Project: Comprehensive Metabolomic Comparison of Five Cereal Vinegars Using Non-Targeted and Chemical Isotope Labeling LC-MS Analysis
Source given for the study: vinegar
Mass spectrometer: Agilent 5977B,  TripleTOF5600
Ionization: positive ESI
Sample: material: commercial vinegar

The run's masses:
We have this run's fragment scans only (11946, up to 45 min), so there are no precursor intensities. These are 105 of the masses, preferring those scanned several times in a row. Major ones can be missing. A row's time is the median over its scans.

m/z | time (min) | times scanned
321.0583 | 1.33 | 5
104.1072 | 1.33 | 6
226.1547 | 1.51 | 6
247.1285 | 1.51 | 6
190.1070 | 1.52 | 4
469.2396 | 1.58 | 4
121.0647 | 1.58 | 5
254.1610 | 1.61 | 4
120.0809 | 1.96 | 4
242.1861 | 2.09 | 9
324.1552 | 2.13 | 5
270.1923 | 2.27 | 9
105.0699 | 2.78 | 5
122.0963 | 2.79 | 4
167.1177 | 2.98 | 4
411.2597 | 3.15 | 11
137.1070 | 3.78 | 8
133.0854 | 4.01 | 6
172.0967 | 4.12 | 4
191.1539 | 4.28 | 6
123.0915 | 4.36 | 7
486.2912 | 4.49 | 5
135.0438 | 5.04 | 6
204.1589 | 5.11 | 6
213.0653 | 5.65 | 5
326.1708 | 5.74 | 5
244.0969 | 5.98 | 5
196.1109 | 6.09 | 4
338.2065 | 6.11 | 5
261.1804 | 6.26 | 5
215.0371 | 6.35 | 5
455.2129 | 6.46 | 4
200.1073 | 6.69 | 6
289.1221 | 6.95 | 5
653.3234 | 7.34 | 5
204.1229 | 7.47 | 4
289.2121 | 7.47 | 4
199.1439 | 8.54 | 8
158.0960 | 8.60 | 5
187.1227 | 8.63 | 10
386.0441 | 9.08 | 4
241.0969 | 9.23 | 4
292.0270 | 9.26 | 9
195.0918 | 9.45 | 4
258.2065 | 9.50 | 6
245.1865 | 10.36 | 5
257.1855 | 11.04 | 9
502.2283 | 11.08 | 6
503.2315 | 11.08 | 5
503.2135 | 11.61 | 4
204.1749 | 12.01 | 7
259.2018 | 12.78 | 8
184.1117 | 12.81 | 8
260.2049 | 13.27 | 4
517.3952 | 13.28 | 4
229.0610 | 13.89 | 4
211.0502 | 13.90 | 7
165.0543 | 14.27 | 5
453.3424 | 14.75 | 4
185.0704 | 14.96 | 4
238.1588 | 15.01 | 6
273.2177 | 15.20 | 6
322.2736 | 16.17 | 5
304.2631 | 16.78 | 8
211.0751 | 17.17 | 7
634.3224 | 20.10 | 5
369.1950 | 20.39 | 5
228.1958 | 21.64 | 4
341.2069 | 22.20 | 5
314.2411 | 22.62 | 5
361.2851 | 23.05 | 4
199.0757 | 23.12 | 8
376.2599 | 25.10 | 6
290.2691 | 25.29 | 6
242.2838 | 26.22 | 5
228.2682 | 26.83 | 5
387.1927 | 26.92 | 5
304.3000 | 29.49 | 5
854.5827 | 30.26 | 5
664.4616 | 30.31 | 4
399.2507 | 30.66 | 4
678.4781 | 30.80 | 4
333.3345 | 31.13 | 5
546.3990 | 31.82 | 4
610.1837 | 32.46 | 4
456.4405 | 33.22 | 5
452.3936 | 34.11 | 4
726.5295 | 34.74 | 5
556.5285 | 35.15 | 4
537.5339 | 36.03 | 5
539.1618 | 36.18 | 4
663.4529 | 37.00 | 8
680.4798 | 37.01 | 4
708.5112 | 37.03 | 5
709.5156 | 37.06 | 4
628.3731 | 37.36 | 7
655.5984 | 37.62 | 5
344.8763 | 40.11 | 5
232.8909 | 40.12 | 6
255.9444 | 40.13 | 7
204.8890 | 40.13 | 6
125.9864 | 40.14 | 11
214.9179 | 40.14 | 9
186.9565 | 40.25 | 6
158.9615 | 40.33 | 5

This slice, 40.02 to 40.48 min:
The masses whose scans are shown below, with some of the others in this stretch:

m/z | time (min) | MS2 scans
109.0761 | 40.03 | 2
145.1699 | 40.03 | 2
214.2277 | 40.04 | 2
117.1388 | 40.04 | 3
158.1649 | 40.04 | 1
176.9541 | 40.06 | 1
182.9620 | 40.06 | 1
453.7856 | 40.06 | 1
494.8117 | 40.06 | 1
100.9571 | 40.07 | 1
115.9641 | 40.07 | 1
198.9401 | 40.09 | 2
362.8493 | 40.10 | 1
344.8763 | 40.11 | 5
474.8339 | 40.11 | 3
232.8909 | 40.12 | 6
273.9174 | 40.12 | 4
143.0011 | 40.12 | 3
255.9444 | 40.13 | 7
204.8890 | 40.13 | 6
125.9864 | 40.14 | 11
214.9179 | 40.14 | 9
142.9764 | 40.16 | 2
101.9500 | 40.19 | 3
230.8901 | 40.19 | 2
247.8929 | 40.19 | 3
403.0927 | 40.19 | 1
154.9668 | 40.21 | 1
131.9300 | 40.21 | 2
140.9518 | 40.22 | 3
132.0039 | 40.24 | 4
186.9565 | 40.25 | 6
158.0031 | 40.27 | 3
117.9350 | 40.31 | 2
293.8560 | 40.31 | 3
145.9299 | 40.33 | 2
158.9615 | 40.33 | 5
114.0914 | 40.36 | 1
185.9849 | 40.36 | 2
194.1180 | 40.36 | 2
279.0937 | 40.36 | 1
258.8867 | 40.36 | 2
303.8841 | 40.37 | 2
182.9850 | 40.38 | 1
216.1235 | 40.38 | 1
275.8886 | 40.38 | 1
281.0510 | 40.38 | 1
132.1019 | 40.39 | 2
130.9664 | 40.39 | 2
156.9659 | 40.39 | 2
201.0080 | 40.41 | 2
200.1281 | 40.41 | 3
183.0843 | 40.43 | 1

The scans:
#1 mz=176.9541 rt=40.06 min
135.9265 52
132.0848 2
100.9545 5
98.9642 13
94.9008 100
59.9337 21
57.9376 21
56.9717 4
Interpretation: Likely inorganic or metal-containing ion. Estimated probability 0.80.

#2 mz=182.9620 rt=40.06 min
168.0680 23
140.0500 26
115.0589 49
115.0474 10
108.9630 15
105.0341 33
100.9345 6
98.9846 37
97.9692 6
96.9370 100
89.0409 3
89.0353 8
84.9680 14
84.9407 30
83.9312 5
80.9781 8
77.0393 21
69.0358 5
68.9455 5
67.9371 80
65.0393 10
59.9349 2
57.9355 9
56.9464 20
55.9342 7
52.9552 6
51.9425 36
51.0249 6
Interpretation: Likely inorganic or metal-containing ion. Estimated probability 0.80.

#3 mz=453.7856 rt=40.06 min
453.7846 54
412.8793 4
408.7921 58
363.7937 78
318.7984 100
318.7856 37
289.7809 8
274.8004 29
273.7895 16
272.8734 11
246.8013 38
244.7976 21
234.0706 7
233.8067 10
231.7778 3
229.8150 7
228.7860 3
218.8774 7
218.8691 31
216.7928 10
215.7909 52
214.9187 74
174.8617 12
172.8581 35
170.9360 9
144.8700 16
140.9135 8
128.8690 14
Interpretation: Likely inorganic or metal-containing ion. This scan alone may not settle the call. Estimated probability 0.71.

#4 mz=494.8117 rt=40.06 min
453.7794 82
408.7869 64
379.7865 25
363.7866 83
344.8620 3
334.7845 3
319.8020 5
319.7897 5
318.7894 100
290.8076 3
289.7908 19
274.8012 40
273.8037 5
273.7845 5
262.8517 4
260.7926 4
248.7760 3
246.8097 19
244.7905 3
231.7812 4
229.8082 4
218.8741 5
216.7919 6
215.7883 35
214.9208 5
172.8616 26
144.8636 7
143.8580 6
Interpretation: Likely inorganic or metal-containing ion. Estimated probability 0.80.

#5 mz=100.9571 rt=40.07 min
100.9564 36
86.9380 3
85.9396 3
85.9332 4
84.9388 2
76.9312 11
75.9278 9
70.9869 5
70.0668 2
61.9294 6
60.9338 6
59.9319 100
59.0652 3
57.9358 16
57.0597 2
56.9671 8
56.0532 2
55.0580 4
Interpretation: Likely inorganic or metal-containing ion. Estimated probability 0.80.

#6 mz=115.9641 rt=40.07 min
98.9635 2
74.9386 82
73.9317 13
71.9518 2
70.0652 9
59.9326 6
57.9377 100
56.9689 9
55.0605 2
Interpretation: Likely inorganic or metal-containing ion. Estimated probability 0.80.

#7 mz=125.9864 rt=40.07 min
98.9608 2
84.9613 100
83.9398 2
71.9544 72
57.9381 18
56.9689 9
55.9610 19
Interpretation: Likely inorganic or metal-containing ion. Estimated probability 0.80.

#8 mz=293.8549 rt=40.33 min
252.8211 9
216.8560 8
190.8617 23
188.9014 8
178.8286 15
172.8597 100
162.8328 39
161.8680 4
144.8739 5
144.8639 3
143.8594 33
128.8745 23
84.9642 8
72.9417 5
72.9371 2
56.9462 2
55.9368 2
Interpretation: Likely inorganic or metal-containing ion. Estimated probability 0.80.

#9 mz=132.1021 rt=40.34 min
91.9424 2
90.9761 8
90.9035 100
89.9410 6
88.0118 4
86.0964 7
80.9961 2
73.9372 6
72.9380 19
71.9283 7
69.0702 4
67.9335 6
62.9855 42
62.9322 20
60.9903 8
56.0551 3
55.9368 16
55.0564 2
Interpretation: Ion formula C6H14NO2+; adduct and structure open. Much of the strong signal is not assigned to this ion.

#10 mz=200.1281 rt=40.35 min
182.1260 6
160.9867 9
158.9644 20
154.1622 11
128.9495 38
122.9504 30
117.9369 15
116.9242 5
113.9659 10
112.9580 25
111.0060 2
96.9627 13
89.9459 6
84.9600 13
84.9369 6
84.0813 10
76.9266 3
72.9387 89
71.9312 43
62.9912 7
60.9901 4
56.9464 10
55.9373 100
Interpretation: Ion formula C10H18NO3+; adduct and structure open. This ion alone may not settle the call. Much of the strong signal is not assigned to this ion.

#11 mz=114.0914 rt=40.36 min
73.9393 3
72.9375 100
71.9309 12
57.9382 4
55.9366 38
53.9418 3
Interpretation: Ion formula C6H12NO+; adduct and structure open. This ion alone may not settle the call. Much of the strong signal is not assigned to this ion.

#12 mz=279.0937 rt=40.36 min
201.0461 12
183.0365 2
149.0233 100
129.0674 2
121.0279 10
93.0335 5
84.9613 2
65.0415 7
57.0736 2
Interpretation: Ion formula C18H16OP+; adduct and structure open. Much of the strong signal is not assigned to this ion.

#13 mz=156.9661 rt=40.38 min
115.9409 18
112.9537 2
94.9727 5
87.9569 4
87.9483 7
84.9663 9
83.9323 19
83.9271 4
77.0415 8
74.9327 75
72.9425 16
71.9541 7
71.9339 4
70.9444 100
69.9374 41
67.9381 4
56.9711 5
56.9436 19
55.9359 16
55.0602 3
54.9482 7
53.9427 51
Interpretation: Likely inorganic or metal-containing ion. Estimated probability 0.80.

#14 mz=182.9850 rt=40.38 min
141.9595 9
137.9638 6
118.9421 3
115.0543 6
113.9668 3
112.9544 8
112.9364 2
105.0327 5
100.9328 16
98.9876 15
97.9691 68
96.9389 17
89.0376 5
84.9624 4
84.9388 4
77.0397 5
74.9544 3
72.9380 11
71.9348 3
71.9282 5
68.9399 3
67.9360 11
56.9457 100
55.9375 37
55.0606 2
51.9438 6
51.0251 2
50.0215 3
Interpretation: Likely inorganic or metal-containing ion. This scan alone may not settle the call. Estimated probability 0.78.

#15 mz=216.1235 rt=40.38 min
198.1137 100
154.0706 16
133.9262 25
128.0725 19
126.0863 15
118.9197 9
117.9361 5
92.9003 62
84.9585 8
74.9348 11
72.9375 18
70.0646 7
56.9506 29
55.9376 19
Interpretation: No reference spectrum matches. Formula: undetermined. Mass differences fit H2O to 198.1137. By mass alone: 70.0646 C4H8N+.

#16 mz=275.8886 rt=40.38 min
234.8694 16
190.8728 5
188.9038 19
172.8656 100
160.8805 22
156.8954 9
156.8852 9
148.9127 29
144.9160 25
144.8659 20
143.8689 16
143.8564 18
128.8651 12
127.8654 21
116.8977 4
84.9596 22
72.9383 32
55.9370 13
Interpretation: Likely inorganic or metal-containing ion. This scan alone may not settle the call. Estimated probability 0.77.

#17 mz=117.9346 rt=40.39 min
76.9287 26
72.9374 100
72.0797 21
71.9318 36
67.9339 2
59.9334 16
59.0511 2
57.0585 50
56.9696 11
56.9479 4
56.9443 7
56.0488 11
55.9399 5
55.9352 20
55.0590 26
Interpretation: Likely inorganic or metal-containing ion. Estimated probability 0.80.

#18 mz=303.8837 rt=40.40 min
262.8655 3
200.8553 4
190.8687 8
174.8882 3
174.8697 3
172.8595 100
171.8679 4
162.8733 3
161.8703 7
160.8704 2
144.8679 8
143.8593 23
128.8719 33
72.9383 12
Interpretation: Likely inorganic or metal-containing ion. Estimated probability 0.80.

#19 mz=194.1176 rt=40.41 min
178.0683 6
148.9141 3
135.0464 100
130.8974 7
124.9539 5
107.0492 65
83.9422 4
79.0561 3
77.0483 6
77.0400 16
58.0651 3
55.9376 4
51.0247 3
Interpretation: Ion formula C11H16NO2+; adduct and structure open. This scan alone may not settle the call.

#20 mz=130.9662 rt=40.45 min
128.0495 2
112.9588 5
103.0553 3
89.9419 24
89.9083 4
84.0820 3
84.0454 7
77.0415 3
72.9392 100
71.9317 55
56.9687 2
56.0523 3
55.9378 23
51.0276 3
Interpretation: Likely inorganic or metal-containing ion. Estimated probability 0.80.

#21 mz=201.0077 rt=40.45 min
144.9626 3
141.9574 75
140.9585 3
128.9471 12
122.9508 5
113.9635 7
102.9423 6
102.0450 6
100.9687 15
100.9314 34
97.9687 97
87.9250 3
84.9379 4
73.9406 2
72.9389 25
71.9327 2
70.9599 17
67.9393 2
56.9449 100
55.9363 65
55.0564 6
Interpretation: Likely inorganic or metal-containing ion. Estimated probability 0.80.

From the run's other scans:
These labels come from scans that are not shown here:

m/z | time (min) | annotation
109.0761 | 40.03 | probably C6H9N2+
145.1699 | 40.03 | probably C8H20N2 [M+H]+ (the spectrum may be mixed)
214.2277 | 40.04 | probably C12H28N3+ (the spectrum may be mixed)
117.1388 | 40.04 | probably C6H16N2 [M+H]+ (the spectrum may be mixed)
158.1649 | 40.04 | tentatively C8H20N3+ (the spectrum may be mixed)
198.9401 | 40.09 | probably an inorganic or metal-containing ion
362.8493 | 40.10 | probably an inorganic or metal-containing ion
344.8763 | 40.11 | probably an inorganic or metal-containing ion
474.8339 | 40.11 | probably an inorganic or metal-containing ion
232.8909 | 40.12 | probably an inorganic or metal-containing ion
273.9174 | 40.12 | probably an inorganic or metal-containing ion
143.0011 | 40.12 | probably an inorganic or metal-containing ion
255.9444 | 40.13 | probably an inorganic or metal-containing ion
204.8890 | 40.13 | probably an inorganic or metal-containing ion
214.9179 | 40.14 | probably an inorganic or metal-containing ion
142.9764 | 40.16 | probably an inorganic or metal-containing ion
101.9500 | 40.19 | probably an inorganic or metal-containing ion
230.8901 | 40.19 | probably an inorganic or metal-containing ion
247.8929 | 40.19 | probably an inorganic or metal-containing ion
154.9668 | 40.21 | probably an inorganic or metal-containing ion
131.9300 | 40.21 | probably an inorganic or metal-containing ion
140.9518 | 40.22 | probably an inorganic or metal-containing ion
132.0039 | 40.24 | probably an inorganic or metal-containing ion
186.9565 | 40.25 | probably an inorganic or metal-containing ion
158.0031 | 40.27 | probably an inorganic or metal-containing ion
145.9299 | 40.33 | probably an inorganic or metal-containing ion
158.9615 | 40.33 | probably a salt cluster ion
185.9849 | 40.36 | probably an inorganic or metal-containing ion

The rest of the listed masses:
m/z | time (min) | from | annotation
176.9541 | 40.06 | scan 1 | probably an inorganic or metal-containing ion
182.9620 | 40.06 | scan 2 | probably an inorganic or metal-containing ion
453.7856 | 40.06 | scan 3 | probably an inorganic or metal-containing ion
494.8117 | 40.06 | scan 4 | probably an inorganic or metal-containing ion
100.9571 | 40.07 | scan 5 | probably an inorganic or metal-containing ion
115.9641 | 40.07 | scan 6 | probably an inorganic or metal-containing ion
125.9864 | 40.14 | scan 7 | probably an inorganic or metal-containing ion
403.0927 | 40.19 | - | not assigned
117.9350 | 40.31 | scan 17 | probably an inorganic or metal-containing ion
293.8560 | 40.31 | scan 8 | probably an inorganic or metal-containing ion
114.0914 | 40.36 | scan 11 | probably C6H12NO+ (the spectrum may be mixed)
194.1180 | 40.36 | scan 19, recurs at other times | probably C11H16NO2+ (perhaps background, or a peak's tail)
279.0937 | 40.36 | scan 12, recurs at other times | probably C18H16OP+ (the spectrum may be mixed) (perhaps background, or a peak's tail)
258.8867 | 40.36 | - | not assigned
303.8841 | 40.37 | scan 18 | probably an inorganic or metal-containing ion
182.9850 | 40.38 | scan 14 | probably an inorganic or metal-containing ion
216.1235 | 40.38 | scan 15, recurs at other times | not assigned (perhaps background, or a peak's tail)
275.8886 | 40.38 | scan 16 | probably an inorganic or metal-containing ion
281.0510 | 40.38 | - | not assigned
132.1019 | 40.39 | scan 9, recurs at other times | probably C6H14NO2+ (the spectrum may be mixed) (perhaps background, or a peak's tail)
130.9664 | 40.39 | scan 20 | probably an inorganic or metal-containing ion
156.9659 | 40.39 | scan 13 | probably an inorganic or metal-containing ion
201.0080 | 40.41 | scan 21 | probably an inorganic or metal-containing ion
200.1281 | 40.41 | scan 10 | probably C10H18NO3+ (the spectrum may be mixed)
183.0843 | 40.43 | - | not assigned